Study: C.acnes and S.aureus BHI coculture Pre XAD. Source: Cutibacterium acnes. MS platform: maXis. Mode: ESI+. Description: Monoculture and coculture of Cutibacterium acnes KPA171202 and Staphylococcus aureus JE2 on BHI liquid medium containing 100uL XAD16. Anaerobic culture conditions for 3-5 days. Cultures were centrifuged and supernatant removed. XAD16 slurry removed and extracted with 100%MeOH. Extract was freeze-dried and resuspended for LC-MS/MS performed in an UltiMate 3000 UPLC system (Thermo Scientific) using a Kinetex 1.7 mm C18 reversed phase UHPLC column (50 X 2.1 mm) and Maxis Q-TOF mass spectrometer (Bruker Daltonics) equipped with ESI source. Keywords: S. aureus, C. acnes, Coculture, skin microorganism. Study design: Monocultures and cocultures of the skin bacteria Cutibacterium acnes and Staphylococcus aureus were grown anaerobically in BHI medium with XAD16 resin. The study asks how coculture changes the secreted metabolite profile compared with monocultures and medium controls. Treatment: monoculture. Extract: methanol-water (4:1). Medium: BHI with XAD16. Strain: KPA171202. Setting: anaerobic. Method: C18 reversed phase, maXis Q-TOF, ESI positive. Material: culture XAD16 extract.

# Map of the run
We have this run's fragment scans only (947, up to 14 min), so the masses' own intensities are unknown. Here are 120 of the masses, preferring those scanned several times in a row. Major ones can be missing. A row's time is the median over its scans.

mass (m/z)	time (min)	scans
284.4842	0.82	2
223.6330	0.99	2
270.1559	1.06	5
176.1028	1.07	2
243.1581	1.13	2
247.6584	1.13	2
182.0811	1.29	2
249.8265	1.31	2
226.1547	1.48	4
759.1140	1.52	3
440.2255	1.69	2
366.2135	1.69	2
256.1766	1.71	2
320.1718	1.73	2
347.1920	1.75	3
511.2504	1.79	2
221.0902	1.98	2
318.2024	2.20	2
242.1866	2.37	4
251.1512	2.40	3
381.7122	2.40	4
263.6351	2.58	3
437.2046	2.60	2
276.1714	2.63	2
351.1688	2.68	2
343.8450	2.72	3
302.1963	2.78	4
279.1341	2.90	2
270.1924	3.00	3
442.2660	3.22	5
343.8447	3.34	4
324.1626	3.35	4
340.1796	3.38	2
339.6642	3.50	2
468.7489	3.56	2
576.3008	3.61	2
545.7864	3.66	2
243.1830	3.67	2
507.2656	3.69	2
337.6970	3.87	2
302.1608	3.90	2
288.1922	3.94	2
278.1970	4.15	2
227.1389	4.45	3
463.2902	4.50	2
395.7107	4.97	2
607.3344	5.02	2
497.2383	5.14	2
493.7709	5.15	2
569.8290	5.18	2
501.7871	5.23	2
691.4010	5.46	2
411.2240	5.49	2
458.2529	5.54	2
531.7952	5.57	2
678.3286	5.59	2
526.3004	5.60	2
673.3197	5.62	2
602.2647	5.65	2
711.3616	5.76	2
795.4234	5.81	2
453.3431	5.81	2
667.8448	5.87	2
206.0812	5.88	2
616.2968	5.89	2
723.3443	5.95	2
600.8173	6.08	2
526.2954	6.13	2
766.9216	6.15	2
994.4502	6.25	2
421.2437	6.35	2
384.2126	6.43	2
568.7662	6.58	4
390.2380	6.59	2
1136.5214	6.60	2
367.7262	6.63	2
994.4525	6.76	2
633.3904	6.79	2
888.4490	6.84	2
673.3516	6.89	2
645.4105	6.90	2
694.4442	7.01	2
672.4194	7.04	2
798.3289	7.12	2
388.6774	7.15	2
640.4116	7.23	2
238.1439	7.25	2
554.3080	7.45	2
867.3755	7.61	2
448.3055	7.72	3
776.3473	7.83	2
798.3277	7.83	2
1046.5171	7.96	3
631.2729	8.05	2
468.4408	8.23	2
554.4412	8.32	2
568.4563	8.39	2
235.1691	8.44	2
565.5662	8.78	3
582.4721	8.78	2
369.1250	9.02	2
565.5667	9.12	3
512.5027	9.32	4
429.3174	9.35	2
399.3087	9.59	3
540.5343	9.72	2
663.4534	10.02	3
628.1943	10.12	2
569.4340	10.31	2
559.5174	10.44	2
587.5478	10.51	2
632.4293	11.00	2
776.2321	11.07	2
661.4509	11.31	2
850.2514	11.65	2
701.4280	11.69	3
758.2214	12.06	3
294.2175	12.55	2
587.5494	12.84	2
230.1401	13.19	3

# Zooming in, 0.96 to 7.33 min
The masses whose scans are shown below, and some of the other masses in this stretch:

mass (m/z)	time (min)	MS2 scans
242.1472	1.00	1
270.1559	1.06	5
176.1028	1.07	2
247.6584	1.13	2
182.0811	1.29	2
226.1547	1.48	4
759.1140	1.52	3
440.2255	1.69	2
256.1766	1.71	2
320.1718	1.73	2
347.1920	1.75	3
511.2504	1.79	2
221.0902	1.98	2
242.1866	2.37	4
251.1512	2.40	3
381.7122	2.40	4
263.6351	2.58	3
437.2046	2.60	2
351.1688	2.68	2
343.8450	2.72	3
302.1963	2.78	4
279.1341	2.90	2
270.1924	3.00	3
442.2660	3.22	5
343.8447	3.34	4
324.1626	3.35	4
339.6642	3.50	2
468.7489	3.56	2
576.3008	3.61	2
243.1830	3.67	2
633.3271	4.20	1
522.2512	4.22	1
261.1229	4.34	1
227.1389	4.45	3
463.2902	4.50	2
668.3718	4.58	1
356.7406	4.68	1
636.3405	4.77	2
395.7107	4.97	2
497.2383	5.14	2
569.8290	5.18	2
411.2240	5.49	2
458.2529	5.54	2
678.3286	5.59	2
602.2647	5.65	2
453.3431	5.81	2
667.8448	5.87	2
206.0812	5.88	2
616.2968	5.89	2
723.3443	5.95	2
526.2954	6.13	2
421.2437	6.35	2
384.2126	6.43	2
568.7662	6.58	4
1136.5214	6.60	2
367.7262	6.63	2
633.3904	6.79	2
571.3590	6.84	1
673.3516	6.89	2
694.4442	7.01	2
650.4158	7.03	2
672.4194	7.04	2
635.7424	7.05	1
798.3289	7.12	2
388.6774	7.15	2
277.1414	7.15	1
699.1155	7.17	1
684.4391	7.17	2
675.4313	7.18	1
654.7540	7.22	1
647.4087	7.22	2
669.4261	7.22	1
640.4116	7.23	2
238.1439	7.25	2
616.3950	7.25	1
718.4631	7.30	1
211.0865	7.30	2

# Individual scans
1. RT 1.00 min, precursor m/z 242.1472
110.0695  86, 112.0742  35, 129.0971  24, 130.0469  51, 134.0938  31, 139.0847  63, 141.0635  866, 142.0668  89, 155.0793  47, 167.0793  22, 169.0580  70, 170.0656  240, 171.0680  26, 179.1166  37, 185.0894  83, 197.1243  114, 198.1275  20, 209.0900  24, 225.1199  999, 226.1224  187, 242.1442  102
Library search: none. Formula candidates: C9H21N3NaO3+ 0.49. Neutral losses: NH3 to 225.1199.

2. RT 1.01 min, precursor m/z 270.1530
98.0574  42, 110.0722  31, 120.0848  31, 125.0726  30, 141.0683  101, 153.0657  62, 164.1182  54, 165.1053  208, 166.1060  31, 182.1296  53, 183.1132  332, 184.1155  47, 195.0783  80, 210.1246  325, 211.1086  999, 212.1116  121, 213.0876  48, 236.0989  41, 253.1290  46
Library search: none. No confident formula.

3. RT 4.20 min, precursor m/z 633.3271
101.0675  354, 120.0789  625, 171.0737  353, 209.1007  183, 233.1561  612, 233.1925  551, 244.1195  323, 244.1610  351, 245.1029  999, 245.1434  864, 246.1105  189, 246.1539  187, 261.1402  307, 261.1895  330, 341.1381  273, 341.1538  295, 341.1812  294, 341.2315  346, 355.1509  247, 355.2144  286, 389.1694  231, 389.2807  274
Ion C30H45N6O9+, likely [M+H]+ of C30H44N6O9; structure open. This scan alone may not settle the call.
Annotated peaks:
- 244.1195 = C12H14N5O+
- 341.2315 = C19H33O5+
- 355.2144 = C22H29NO3+•
- 389.1694 = C20H25N2O6+
- 389.2807 = C23H37N2O3+

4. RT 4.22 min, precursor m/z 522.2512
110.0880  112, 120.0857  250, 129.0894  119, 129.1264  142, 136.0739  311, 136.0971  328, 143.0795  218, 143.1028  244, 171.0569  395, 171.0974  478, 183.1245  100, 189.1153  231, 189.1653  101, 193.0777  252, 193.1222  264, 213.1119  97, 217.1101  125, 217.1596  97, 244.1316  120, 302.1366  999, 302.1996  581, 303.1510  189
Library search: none. No confident formula. By mass alone: 136.0971 C5H14NO3+.

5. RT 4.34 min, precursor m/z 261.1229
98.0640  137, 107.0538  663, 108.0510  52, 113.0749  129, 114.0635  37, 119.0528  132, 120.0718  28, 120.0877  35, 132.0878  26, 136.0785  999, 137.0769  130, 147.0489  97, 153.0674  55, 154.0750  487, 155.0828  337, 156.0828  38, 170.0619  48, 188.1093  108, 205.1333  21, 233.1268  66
Ion formula C14H17N2O3+; adduct and structure open. This scan alone may not settle the call. Much of the strong signal is not assigned to this ion.

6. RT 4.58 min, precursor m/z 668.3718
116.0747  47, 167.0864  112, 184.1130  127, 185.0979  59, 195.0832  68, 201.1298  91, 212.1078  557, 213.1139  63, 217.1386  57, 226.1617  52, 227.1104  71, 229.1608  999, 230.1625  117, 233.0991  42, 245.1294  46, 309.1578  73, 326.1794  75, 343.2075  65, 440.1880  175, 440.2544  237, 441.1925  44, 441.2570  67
Tentative composition C29H50N9O9+. The call may need more than this one scan.

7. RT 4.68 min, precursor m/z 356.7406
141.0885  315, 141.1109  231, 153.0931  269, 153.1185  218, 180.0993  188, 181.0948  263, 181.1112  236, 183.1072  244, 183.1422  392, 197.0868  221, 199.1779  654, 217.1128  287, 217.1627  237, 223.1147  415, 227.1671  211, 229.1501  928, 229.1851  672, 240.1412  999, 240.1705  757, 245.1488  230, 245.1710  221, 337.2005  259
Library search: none. No confident formula.

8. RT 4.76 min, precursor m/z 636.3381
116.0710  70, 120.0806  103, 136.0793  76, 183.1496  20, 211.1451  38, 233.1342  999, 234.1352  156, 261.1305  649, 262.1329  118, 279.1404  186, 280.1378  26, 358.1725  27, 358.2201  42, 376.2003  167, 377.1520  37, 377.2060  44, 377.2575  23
Ion C34H46N5O7+, likely [M+H]+ of C34H45N5O7; structure open.

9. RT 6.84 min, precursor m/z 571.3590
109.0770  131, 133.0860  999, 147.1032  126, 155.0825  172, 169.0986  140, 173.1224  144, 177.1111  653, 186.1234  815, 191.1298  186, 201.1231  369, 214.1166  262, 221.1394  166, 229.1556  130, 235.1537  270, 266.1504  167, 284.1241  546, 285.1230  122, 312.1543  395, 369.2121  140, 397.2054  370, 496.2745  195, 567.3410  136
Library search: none. No confident formula. By mass alone: 133.0860 C6H13O3+. Often a marker: 133.0860 (polyethylene glycol unit); isomers are possible.

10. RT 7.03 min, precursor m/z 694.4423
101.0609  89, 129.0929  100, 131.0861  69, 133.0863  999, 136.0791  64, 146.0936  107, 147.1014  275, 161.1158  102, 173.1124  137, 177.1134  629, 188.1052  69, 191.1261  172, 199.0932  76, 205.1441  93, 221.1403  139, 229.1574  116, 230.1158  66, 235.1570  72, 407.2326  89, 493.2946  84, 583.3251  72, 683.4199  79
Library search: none. No confident formula. By mass alone: 147.1014 C7H15O3+, 133.0863 C6H13O3+, 131.0861 C10H11+. Often a marker: 133.0863 (polyethylene glycol unit); isomers are possible.

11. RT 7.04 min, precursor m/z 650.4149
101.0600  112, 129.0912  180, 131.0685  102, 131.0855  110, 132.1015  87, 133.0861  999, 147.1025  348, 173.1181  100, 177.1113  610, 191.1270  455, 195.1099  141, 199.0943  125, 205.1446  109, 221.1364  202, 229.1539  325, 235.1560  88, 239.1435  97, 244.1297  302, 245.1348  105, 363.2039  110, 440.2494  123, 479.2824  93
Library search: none. No confident formula. By mass alone: 133.0861 C6H13O3+, 131.0855 C10H11+, 129.0912 C7H13O2+, 101.0600 C5H9O2+. Often a marker: 133.0861 (polyethylene glycol unit); isomers are possible.

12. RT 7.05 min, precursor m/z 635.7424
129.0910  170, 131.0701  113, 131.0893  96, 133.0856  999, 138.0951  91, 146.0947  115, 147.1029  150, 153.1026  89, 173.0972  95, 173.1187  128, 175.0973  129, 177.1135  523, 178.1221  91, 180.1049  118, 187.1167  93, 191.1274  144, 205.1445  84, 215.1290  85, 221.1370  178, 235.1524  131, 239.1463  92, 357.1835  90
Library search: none. No confident formula. By mass alone: 153.1026 C8H13N2O+, 133.0856 C6H13O3+, 131.0701 C6H11O3+, 129.0910 C7H13O2+. Often a marker: 133.0856 (polyethylene glycol unit); isomers are possible.

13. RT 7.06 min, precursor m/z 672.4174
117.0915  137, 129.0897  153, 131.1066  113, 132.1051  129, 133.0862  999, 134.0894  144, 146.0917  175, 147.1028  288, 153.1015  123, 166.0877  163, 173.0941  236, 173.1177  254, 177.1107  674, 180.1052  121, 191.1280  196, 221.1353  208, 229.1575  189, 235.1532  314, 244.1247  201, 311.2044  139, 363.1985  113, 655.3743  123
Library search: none. No confident formula. By mass alone: 173.1177 C9H17O3+, 146.0917 C5H12N3O2+, 133.0862 C6H13O3+, 131.1066 C7H15O2+, 117.0915 C6H13O2+. Often a marker: 133.0862 (polyethylene glycol unit); isomers are possible.

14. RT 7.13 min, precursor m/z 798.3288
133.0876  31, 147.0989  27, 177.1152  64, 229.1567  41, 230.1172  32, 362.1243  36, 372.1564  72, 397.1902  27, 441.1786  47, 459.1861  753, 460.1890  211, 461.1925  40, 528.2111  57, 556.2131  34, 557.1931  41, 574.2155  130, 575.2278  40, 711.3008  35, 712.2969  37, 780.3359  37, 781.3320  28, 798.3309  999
Ion C35H49N7NaO13+, likely [M+Na]+ of C35H49N7O13; structure open. Another ion of the same compound would help confirm this.
Annotated peaks:
- 229.1567 = C14H22NaO+
- 230.1172 = C14H16NO2+
- 711.3008 = C34H43N6O11+
- 798.3309 = C35H49N7NaO13+ (precursor)

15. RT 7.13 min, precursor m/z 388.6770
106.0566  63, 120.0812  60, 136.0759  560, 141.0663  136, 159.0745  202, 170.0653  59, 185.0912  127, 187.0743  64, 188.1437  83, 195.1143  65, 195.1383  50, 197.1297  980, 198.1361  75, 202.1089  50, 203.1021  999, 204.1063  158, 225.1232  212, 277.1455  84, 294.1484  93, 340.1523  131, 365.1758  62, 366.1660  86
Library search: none. No confident formula. By mass alone: 136.0759 C8H10NO+, 120.0812 C8H10N+. Often a marker: 136.0759 (tyrosine immonium); isomers are possible.

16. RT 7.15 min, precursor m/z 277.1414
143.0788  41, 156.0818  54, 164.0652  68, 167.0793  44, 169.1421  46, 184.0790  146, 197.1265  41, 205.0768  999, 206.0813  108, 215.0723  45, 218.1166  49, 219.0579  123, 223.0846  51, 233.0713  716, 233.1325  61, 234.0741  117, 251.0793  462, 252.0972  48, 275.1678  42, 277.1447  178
Ion formula C14H22NaO4+; adduct and structure open. Another ion of the same compound would help confirm this. Much of the strong signal is not assigned to this ion.

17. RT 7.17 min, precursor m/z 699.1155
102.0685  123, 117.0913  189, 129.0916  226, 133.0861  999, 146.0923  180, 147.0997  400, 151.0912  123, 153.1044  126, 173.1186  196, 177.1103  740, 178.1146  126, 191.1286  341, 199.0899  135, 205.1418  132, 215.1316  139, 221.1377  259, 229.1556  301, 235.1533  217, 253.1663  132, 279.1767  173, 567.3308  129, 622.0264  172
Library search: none. No confident formula. By mass alone: 146.0923 C5H12N3O2+, 133.0861 C6H13O3+, 129.0916 C7H13O2+, 117.0913 C6H13O2+. Often a marker: 133.0861 (polyethylene glycol unit); isomers are possible.

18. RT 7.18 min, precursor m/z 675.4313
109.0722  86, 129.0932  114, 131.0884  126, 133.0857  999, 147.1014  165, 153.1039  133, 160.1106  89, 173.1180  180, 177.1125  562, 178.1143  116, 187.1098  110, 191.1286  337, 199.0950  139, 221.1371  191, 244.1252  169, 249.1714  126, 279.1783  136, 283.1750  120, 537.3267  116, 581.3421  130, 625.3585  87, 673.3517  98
Tentative composition C35H63O12+.
Annotated peaks:
- 133.0857 = C6H13O3+
- 147.1014 = C7H15O3+
- 173.1180 = C9H17O3+
- 177.1125 = C8H17O4+
- 191.1286 = C9H19O4+
- 244.1252 = C19H16+•
- 283.1750 = C12H27O7+
- 537.3267 = C26H49O11+ (loss of C9H14O)

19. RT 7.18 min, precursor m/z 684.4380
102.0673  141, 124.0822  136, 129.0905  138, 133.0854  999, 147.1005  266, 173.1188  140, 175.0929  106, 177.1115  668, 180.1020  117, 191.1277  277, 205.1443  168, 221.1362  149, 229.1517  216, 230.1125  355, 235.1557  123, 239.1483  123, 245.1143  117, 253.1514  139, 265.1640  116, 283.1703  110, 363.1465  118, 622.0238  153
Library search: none. No confident formula.

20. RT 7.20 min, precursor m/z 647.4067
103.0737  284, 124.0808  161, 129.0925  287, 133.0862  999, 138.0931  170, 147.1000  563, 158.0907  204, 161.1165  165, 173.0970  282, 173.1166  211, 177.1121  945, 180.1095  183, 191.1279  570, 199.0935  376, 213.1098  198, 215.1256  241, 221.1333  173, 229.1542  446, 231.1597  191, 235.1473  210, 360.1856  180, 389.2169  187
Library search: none. No confident formula. By mass alone: 133.0862 C6H13O3+. Often a marker: 133.0862 (polyethylene glycol unit); isomers are possible.

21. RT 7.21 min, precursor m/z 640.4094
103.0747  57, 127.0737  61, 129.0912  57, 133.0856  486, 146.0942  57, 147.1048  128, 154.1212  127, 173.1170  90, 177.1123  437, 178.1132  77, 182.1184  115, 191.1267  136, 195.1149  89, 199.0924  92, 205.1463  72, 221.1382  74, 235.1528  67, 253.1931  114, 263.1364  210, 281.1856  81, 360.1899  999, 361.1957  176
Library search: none. No confident formula. By mass alone: 173.1170 C9H17O3+, 133.0856 C6H13O3+, 129.0912 C7H13O2+. Often a marker: 133.0856 (polyethylene glycol unit); isomers are possible.

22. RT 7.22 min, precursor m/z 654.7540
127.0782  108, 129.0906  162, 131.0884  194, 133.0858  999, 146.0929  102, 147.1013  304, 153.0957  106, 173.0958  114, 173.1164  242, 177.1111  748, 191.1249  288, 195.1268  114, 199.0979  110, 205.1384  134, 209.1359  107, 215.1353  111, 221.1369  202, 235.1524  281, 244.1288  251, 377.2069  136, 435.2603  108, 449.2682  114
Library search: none. No confident formula. By mass alone: 147.1013 C7H15O3+, 133.0858 C6H13O3+. Often a marker: 133.0858 (polyethylene glycol unit); isomers are possible.

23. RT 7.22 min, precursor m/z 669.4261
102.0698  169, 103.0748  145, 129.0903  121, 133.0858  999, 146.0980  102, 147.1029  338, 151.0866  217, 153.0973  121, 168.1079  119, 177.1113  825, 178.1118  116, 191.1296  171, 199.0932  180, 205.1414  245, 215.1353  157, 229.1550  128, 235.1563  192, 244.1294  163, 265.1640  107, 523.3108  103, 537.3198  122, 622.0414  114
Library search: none. No confident formula. By mass alone: 151.0866 C8H11N2O+, 133.0858 C6H13O3+. Often a marker: 133.0858 (polyethylene glycol unit); isomers are possible.

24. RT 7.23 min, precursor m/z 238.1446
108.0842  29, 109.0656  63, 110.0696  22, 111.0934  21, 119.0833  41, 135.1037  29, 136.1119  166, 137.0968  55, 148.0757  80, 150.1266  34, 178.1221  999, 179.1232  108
Ion C13H20NO3+, likely [M+H]+ of C13H19NO3; structure open. This scan alone may not settle the call.
Annotated peaks:
- 109.0656 = C7H9O+ (loss of C6H11NO2)
- 136.1119 = C9H14N+ (loss of C4H6O3)
- 137.0968 = C9H13O+ (loss of C4H7NO2)
- 148.0757 = C9H10NO+ (loss of C4H10O2)
- 178.1221 = C11H16NO+ (loss of C2H4O2)

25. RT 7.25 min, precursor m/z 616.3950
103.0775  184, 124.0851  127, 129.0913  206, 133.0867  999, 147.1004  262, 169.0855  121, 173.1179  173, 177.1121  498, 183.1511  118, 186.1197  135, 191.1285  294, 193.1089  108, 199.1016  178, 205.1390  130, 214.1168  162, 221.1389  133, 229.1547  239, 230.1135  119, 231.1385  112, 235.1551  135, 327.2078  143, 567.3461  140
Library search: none. No confident formula. By mass alone: 173.1179 C9H17O3+, 129.0913 C7H13O2+.

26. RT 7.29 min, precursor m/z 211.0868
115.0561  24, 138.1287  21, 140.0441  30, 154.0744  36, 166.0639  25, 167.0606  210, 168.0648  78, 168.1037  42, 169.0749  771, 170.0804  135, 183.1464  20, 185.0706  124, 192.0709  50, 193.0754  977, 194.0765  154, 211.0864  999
Tentative composition C13H11N2O+. The call may need more than this one scan.
Candidates for C13H10N2O [M+H]+, with the chance of each:
- 1-acetyl beta carboline, CC(=O)c1nccc2c1[nH]c1ccccc12 51%
- not listed 49%
Annotated peaks:
- 167.0606 = C11H7N2+ (loss of C2H4O)
- 169.0749 = C11H9N2+ (loss of C2H2O)
- 185.0706 = C11H9N2O+ (loss of C2H2)
- 193.0754 = C13H9N2+ (loss of H2O)
- 211.0864 = C13H11N2O+ (precursor)

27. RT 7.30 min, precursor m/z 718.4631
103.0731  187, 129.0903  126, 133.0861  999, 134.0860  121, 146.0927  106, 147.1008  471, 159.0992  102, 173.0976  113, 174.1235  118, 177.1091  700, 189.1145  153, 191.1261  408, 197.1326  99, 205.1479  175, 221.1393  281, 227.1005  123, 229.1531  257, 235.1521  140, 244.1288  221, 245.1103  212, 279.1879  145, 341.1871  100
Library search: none. No confident formula. By mass alone: 174.1235 C7H16N3O2+, 133.0861 C6H13O3+. Often a marker: 133.0861 (polyethylene glycol unit); isomers are possible.

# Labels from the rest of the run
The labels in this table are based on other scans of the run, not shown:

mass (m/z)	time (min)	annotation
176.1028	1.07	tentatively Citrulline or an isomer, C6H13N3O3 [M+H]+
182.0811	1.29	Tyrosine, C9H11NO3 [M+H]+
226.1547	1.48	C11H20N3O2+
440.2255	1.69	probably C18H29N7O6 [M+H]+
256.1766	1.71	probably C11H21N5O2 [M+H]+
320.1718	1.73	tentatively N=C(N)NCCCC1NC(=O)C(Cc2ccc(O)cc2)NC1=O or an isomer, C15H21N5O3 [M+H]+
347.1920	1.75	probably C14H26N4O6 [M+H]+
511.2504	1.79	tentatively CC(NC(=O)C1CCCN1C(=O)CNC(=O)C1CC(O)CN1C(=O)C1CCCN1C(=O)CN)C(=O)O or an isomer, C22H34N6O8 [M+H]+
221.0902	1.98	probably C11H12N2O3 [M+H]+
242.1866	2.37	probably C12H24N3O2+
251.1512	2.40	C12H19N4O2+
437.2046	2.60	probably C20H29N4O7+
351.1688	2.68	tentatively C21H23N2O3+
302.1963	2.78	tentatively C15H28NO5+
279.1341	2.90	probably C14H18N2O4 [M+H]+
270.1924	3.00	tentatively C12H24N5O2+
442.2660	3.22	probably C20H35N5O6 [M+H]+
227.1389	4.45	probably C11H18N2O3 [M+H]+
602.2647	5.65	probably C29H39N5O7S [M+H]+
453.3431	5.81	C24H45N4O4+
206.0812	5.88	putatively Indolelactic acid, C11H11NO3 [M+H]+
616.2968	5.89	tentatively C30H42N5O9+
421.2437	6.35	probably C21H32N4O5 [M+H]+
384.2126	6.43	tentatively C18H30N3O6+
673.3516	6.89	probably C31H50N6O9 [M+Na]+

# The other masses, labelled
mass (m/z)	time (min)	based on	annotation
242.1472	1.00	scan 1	unlabelled
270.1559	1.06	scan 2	unlabelled
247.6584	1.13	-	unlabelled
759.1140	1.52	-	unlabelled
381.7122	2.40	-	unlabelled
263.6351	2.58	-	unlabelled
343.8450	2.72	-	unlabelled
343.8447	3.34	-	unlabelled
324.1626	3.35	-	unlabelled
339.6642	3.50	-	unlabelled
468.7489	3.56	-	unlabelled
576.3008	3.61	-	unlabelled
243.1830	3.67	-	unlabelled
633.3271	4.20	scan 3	probably C30H44N6O9 [M+H]+
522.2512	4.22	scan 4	unlabelled
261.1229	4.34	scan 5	probably C14H17N2O3+ (the spectrum may be mixed)
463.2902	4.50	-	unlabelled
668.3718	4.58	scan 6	tentatively C29H50N9O9+
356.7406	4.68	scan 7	unlabelled
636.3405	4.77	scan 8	probably C34H45N5O7 [M+H]+
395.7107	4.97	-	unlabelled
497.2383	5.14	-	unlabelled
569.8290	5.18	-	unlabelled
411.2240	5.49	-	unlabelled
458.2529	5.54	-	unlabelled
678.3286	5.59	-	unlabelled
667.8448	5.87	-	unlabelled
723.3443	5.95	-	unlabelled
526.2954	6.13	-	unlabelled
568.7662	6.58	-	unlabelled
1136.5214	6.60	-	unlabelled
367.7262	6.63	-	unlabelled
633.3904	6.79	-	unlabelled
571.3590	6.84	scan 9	unlabelled
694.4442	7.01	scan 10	unlabelled
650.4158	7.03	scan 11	unlabelled
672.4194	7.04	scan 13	unlabelled
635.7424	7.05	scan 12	unlabelled
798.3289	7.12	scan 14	probably C35H49N7O13 [M+Na]+
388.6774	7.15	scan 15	unlabelled
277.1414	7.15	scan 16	probably C14H22NaO4+ (the spectrum may be mixed)
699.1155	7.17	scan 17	unlabelled
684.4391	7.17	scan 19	unlabelled
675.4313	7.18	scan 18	tentatively C35H63O12+
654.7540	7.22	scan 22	unlabelled
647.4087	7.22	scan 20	unlabelled
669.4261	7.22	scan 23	unlabelled
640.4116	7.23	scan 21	unlabelled
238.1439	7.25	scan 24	probably C13H19NO3 [M+H]+
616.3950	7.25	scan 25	unlabelled
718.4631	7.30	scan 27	unlabelled
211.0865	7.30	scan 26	tentatively C13H11N2O+